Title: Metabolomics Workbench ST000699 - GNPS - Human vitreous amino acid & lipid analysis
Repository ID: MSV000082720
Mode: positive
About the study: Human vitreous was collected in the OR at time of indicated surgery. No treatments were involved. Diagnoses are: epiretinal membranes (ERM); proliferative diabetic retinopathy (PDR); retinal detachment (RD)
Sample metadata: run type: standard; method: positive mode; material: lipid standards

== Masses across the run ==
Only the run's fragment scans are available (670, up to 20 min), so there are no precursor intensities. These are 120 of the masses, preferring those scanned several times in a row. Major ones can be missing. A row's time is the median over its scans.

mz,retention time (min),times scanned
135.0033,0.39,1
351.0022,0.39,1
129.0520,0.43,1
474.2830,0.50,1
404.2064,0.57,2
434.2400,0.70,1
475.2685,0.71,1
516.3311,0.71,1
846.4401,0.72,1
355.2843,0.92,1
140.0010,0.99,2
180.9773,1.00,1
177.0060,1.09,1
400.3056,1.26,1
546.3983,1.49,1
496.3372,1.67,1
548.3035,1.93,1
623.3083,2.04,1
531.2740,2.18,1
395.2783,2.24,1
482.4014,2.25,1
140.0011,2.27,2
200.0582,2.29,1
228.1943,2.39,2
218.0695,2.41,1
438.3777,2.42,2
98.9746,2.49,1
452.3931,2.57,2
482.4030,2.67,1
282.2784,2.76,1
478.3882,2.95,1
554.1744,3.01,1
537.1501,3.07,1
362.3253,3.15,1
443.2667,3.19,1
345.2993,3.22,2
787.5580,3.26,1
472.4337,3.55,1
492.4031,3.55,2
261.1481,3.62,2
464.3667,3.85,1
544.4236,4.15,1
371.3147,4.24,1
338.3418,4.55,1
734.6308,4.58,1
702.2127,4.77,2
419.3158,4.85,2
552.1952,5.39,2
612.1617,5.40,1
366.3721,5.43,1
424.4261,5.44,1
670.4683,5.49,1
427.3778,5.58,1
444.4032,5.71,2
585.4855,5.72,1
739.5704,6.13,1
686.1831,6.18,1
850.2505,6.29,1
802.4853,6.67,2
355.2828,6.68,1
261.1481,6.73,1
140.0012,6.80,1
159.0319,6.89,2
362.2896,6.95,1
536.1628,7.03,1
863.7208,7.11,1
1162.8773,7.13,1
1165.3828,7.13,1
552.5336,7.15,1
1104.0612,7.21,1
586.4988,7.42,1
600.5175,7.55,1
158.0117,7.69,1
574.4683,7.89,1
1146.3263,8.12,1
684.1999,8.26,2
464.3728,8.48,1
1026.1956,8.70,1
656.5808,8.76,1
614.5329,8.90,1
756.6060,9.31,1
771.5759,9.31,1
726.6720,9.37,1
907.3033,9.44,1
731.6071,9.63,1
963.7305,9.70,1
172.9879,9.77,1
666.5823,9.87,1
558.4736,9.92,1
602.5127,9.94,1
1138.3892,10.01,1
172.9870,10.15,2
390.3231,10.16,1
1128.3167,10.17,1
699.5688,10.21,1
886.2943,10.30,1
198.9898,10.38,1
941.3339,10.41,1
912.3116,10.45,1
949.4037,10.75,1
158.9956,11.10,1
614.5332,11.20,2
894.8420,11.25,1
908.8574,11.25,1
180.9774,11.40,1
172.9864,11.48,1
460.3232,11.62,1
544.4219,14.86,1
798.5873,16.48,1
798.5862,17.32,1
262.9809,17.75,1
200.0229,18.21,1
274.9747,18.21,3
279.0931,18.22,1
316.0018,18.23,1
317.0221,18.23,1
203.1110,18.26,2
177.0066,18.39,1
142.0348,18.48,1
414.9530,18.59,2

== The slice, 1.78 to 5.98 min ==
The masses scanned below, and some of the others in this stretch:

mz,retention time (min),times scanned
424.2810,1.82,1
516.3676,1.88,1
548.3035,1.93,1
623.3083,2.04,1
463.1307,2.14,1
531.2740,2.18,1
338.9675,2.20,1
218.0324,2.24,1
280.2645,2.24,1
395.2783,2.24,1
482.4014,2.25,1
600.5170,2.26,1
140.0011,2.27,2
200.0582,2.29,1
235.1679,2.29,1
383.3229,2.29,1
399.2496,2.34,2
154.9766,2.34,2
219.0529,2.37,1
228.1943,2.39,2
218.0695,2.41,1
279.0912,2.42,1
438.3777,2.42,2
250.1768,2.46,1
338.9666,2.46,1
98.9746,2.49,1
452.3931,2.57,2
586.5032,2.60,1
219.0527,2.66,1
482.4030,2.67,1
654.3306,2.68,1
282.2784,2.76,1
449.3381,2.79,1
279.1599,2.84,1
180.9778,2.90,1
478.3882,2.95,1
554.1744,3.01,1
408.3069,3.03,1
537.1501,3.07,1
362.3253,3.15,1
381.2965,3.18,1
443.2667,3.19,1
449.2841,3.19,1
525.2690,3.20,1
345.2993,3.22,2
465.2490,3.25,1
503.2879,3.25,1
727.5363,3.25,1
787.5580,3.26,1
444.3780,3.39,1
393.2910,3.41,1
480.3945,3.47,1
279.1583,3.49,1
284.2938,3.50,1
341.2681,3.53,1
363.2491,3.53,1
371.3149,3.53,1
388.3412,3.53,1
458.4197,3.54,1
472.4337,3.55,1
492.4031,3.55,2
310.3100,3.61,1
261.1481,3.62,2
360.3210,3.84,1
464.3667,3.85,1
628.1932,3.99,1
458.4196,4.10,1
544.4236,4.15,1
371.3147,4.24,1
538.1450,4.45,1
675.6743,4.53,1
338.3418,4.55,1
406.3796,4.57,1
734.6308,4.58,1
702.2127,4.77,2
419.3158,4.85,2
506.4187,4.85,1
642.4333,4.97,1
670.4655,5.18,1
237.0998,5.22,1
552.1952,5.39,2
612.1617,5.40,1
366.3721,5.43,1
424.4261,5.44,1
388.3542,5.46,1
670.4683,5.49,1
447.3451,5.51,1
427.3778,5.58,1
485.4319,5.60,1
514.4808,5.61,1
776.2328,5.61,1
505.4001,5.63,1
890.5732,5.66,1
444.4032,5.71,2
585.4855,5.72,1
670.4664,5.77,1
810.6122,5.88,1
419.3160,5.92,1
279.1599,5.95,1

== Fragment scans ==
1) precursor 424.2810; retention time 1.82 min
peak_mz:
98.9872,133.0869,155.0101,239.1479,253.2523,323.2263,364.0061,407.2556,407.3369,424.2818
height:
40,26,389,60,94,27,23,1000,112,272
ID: Mass differences fit NH3 to 407.2556. Candidate ion formulas, none certain: C20H43NO6P+, score 0.82; C25H39NNaO3+, score 0.10. Under C20H43NO6P+: peaks explained: 407.2556 C20H40O6P+, 253.2523 C17H33O+, 155.0101 C3H8O5P+.

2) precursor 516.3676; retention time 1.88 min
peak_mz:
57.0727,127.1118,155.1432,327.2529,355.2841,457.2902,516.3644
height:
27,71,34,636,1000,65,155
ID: Candidate ion formulas, none certain: C31H50NO5+, score 0.87. Under C31H50NO5+: fragment formulas: 355.2841 C21H39O4+, 327.2529 C19H35O4+, 127.1118 C8H15O+.

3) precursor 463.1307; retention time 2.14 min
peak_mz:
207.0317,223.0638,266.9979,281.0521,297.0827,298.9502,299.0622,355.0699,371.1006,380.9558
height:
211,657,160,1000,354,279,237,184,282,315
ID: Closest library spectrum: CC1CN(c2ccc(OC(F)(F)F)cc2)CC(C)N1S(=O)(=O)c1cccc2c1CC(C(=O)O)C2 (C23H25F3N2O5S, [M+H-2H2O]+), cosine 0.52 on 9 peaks; too weak to name it.

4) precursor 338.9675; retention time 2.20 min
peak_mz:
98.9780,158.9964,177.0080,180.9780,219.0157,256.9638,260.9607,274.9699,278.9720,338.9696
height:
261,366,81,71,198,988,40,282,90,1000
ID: Likely inorganic or metal-containing ion. Confidence 0.80.

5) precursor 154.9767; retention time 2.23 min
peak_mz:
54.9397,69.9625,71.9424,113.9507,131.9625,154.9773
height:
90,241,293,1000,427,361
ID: Likely inorganic or metal-containing ion. Confidence 0.80.

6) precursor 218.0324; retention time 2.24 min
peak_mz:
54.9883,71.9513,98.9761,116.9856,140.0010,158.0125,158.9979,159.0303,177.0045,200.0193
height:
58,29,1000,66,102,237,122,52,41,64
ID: Likely calcium adduct ion: CaC6H12NO5+. Confidence 0.62.

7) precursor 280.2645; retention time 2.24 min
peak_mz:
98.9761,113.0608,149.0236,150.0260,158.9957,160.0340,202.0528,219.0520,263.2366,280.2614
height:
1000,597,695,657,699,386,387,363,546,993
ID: No confident match or formula.

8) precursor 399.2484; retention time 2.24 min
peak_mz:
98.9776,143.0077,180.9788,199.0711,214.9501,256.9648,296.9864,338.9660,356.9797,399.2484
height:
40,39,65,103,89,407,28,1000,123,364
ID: Best ion formula, uncertain: C18H40O7P+. Some main peaks are unassigned, so the spectrum may be mixed.

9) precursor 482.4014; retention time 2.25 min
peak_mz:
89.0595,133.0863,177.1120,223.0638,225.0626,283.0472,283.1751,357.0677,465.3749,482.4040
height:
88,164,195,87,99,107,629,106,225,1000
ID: Mass differences fit NH3 to 465.3749. Low-mass fragments fit 133.0863 C6H13O3+, 89.0595 C4H9O2+.

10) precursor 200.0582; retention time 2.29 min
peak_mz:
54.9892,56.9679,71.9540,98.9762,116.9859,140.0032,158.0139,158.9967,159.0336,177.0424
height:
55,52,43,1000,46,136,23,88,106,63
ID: Likely calcium adduct ion: CaC7H14NO3+. Confidence 0.58.

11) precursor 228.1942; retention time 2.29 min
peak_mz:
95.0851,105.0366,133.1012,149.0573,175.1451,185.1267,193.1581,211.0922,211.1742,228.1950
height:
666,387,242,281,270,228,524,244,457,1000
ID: Mass differences fit H2O + NH3 to 193.1581. Low-mass fragments fit 95.0851 C7H11+.

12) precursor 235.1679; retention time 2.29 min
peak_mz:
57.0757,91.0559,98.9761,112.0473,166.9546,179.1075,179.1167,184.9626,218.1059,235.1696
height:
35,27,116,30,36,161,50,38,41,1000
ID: Best ion formula, uncertain: C15H23O2+. This spectrum alone may not be enough to confirm it.

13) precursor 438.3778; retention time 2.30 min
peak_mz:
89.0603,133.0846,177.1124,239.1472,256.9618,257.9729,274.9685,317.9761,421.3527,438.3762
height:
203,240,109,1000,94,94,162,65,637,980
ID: Mass differences fit NH3 to 421.3527. Low-mass fragments fit 89.0603 C4H9O2+.

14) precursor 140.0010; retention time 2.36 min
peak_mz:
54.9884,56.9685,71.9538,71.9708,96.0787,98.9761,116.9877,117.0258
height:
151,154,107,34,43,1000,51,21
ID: Likely inorganic or metal-containing ion. Confidence 0.80.

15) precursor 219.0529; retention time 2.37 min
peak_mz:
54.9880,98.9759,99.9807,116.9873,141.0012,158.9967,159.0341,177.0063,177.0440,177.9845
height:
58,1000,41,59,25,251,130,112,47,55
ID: Likely metal adduct ion. Confidence 0.60.

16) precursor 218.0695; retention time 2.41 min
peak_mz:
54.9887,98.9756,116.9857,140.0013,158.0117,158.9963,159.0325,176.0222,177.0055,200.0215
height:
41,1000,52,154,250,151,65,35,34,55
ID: Likely calcium adduct ion: CaC7H16NO4+. Confidence 0.62.

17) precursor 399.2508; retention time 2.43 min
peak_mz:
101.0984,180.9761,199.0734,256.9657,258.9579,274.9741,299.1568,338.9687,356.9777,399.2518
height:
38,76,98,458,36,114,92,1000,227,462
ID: Best ion formula, uncertain: C18H40O7P+. Some main peaks are unassigned, so the spectrum may be mixed.

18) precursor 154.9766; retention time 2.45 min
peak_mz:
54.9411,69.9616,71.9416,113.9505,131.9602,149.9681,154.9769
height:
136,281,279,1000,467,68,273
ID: Likely inorganic or metal-containing ion. Confidence 0.80.

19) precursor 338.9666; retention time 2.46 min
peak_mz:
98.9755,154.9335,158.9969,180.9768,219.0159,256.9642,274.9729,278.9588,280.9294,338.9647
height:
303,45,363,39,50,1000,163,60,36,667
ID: Likely inorganic or metal-containing ion. Confidence 0.80.

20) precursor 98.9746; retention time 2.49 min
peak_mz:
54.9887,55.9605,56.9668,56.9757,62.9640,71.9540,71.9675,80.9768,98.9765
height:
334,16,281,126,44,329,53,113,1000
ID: Likely inorganic or metal-containing ion. Confidence 0.80.

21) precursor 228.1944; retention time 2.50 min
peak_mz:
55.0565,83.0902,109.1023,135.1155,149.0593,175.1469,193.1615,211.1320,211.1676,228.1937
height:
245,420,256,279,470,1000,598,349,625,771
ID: Mass differences fit NH3 to 211.1676.

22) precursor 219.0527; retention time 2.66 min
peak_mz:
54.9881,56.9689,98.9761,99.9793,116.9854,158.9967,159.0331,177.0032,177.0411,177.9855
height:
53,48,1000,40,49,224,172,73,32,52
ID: Likely metal adduct ion. Confidence 0.60.

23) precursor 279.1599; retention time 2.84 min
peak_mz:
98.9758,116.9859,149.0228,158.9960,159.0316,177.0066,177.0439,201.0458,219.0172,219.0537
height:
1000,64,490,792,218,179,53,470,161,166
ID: Likely calcium adduct ion: CaC10H27N2O4+. Confidence 0.73.

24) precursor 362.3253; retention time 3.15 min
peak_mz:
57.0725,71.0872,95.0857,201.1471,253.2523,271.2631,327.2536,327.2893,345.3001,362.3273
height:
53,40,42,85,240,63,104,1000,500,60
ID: Probably MG 17:0, C20H40O4, as [M+NH4]+. Confidence 0.83.
Assigned peaks:
- 95.0857: C7H11+
- 253.2523: C17H33O+
- 271.2631: C17H35O2+ (C3H9NO2 lost)
- 327.2893: C20H39O3+ (H2O + NH3 lost)
- 345.3001: C20H41O4+ (NH3 lost)
- 362.3273: C20H44NO4+ (precursor)

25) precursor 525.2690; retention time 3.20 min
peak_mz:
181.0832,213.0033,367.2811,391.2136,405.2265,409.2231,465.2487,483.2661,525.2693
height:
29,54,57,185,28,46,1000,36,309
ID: Mass differences fit C2H4O2 to 465.2487. Candidate ion formulas, none certain: C24H43N2NaO7P+, score 0.08.

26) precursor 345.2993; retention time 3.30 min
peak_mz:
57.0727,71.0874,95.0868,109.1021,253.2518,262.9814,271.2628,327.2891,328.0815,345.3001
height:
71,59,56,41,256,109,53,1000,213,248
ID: Appears at about the same time as scan 24, and together they fit one molecule, C20H40O4, as [M+NH4]+ there and [M+H]+ here. Tentatively the lipid MG 17:0 (C20H40O4, [M+H]+). A better scan would help confirm this. Confidence 0.50.
Assigned peaks:
- 109.1021: C8H13+
- 253.2518: C17H33O+ (C3H8O3 lost)
- 271.2628: C17H35O2+ (C3H6O2 lost)
- 327.2891: C20H39O3+ (H2O lost)
- 345.3001: C20H41O4+ (precursor)

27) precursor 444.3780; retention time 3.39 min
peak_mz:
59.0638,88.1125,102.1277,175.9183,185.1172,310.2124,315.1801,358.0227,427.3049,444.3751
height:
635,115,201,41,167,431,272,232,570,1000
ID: Low-mass fragments fit 102.1277 C6H16N+, 88.1125 C5H14N+.

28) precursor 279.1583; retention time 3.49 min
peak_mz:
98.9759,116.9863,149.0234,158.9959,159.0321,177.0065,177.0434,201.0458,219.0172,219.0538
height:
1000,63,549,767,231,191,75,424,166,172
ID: Likely calcium adduct ion: CaC10H27N2O4+. Confidence 0.73.

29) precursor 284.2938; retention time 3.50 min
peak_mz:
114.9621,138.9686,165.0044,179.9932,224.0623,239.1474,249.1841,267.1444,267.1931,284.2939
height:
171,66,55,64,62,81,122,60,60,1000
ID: Best ion formula, uncertain: C18H38NO+.

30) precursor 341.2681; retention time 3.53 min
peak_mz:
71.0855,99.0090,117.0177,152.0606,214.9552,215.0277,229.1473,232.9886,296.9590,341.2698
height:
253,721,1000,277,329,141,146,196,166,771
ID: Best ion formula, uncertain: C20H37O4+. This spectrum alone may not be enough to confirm it.

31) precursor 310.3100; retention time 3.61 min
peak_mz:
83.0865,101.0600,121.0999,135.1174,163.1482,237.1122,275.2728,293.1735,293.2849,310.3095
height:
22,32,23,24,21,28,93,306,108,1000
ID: Best ion formula, uncertain: C20H40NO+. This spectrum alone may not be enough to confirm it.

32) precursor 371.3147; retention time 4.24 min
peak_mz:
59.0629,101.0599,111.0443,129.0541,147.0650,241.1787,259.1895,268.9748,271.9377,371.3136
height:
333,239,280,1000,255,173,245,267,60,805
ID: Tentatively Di(2-ethylhexyl) adipate, CCCCC(CC)COC(=O)CCCCC(=O)OCC(CC)CCCC (C22H42O4, [M+H]+). Confidence 0.61. Class: Fatty Acyls. A better scan would help confirm this.
Candidates for C22H42O4 [M+H]+, with the chance of each:
- Di(2-ethylhexyl) adipate, CCCCC(CC)COC(=O)CCCCC(=O)OCC(CC)CCCC 0.61
- Dioctyl adipate, CCCCCCCCOC(=O)CCCCC(=O)OCCCCCCCC 0.09
- not listed 0.30
Assigned peaks:
- 101.0599: C5H9O2+
- 111.0443: C6H7O2+
- 129.0541: C6H9O3+
- 147.0650: C6H11O4+
- 259.1895: C14H27O4+ (C8H16 lost)
- 371.3136: C22H43O4+ (precursor)

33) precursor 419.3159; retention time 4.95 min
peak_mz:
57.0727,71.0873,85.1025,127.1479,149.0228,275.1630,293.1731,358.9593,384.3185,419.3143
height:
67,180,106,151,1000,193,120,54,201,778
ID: Low-mass fragments fit 127.1479 C9H19+. Candidate ion formulas, none certain: C26H43O4+, score 0.41. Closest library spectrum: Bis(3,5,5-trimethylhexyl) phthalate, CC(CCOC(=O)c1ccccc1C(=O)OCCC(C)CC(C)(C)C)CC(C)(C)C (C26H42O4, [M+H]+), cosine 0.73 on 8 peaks; too weak to name it.

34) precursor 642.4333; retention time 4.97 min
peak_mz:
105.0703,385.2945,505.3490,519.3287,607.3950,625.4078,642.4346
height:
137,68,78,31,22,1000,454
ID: Best ion formula, uncertain: C38H60NO7+. Confidence 0.51.
Candidates for C38H56O7 [M+NH4]+, with the chance of each:
- CCCCCCCCCCCCCCCC(=O)OCC(O)C1OC(c2ccc(C)cc2)OC2COC(c3ccc(C)cc3)OC21 (in silico) 0.10
- not listed 0.90
Assigned peaks:
- 105.0703: C8H9+
- 385.2945: C22H41O5+
- 625.4078: C38H57O7+ (NH3 lost)
- 642.4346: C38H60NO7+ (precursor)

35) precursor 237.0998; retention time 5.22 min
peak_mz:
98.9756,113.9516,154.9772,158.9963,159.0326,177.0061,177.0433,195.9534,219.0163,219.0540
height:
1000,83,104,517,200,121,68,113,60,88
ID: Likely calcium adduct ion: CaC9H20NO2Na+. Confidence 0.69.

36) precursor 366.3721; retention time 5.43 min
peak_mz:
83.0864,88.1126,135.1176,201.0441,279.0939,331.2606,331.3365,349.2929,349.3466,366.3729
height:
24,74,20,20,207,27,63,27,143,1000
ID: Mass differences fit NH3 to 349.3466, H2O + NH3 to 331.3365. Low-mass fragments fit 135.1176 C10H15+, 88.1126 C5H14N+.

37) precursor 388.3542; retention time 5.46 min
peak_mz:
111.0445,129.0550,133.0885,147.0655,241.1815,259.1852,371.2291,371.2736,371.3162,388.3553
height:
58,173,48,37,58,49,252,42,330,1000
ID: Low-mass fragments fit 129.0550 C6H9O3+, 111.0445 C6H7O2+.

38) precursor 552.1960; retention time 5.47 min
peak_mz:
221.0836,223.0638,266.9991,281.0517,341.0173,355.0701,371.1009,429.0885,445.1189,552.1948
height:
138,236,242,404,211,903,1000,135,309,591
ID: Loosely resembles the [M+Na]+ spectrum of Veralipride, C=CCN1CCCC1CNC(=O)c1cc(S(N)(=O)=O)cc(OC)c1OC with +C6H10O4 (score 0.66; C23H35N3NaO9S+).

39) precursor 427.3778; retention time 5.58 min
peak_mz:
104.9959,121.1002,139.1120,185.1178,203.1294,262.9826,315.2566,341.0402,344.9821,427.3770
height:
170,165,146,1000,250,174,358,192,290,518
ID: Ion formula C26H51O4+; adduct and structure open. A better scan would help confirm this.

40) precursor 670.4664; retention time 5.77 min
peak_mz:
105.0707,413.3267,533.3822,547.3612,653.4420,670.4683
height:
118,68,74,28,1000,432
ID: [M+NH4]+ of C40H60O7; a weak lead is CCCCCCCCCCCCCCCCCC(=O)OCC(O)C1OC(c2ccc(C)cc2)OC2COC(c3ccc(C)cc3)OC21 or something close to it. Confidence 0.59.
Assigned peaks:
- 105.0707: C8H9+
- 413.3267: C24H45O5+
- 533.3822: C32H53O6+ (C8H11NO lost)
- 653.4420: C40H61O7+ (NH3 lost)
- 670.4683: C40H64NO7+ (precursor)

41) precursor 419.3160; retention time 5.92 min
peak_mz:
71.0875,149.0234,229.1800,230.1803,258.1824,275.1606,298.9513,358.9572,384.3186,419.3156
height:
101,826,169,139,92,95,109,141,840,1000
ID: Likely formula C26H42O4 ([M+H]+, ion C26H43O4+).

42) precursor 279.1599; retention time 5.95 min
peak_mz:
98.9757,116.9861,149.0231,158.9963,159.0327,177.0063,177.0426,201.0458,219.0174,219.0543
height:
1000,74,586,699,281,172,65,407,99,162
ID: Likely calcium adduct ion: CaC10H27N2O4+. Confidence 0.73.

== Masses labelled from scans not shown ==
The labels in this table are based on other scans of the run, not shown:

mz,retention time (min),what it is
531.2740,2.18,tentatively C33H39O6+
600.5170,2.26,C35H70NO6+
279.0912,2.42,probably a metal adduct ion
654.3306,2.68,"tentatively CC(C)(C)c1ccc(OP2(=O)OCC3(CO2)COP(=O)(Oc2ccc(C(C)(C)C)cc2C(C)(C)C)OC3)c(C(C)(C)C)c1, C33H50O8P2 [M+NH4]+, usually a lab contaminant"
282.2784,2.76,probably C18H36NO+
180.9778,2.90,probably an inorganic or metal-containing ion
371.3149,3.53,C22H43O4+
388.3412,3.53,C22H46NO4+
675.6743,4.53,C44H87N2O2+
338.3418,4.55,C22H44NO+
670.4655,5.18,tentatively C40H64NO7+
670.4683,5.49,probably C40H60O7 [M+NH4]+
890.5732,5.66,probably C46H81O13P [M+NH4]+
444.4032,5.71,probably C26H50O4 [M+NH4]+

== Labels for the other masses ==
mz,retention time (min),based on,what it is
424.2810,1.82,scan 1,unknown
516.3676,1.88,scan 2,unknown
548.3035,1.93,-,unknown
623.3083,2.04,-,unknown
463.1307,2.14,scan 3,unknown
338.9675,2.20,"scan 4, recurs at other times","probably an inorganic or metal-containing ion (perhaps background, or a peak's tail)"
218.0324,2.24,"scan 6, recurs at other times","probably a calcium adduct ion (perhaps background, or a peak's tail)"
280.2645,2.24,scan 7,unknown
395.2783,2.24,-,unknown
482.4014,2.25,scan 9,unknown
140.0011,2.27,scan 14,probably an inorganic or metal-containing ion
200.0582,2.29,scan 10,probably a calcium adduct ion
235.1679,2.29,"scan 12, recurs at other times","tentatively C15H23O2+ (perhaps background, or a peak's tail)"
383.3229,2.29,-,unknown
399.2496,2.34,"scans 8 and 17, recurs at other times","tentatively C18H40O7P+ (the spectrum may be mixed) (perhaps background, or a peak's tail)"
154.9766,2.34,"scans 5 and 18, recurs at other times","probably an inorganic or metal-containing ion (perhaps background, or a peak's tail)"
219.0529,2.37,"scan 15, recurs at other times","probably a metal adduct ion (perhaps background, or a peak's tail)"
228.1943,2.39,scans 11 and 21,unknown
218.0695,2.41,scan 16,probably a calcium adduct ion
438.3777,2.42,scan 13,unknown
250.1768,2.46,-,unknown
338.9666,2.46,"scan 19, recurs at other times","probably an inorganic or metal-containing ion (perhaps background, or a peak's tail)"
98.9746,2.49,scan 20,probably an inorganic or metal-containing ion
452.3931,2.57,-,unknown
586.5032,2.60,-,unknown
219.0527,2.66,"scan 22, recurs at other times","probably a metal adduct ion (perhaps background, or a peak's tail)"
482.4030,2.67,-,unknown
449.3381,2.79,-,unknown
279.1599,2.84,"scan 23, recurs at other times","probably a calcium adduct ion (perhaps background, or a peak's tail)"
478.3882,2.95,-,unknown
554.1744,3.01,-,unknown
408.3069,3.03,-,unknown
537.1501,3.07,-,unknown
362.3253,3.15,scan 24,"likely MG 17:0, C20H40O4 [M+NH4]+"
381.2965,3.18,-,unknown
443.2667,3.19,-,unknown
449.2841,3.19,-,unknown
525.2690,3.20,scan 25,unknown
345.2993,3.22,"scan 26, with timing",probably [M+H]+ of the molecule that gives 362.3253 (likely MG 17:0)
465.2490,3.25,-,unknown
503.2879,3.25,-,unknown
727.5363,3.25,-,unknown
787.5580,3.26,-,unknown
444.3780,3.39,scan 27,unknown
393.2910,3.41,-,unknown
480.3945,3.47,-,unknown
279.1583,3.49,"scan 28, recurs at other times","probably a calcium adduct ion (perhaps background, or a peak's tail)"
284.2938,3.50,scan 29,tentatively C18H38NO+
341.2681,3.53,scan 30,tentatively C20H37O4+
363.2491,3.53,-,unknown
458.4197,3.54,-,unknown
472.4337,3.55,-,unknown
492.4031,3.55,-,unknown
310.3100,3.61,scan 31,tentatively C20H40NO+
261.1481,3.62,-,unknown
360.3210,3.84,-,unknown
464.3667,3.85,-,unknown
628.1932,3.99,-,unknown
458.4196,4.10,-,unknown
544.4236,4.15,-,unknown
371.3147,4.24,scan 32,"tentatively Di(2-ethylhexyl) adipate, C22H42O4 [M+H]+, usually a lab contaminant"
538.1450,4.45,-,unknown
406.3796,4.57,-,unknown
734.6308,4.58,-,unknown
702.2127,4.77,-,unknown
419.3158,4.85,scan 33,unknown
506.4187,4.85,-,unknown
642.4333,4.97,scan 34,tentatively C38H60NO7+
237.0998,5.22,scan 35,probably a calcium adduct ion
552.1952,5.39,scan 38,unknown
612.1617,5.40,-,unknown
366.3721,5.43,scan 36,unknown
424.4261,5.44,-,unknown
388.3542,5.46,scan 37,unknown
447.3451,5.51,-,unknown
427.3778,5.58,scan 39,probably C26H51O4+
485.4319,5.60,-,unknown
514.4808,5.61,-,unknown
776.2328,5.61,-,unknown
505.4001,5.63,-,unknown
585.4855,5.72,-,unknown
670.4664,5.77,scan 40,"tentatively CCCCCCCCCCCCCCCCCC(=O)OCC(O)C1OC(c2ccc(C)cc2)OC2COC(c3ccc(C)cc3)OC21 or an isomer, C40H60O7 [M+NH4]+, usually a lab contaminant"
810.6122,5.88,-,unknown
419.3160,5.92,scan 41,probably C26H42O4 [M+H]+
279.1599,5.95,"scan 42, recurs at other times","probably a calcium adduct ion (perhaps background, or a peak's tail)"

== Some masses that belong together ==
- At 3.15 min, 2 masses probably come from one molecule, likely MG 17:0 (C20H40O4): 362.3253 [M+NH4]+ and 345.2993 [M+H]+.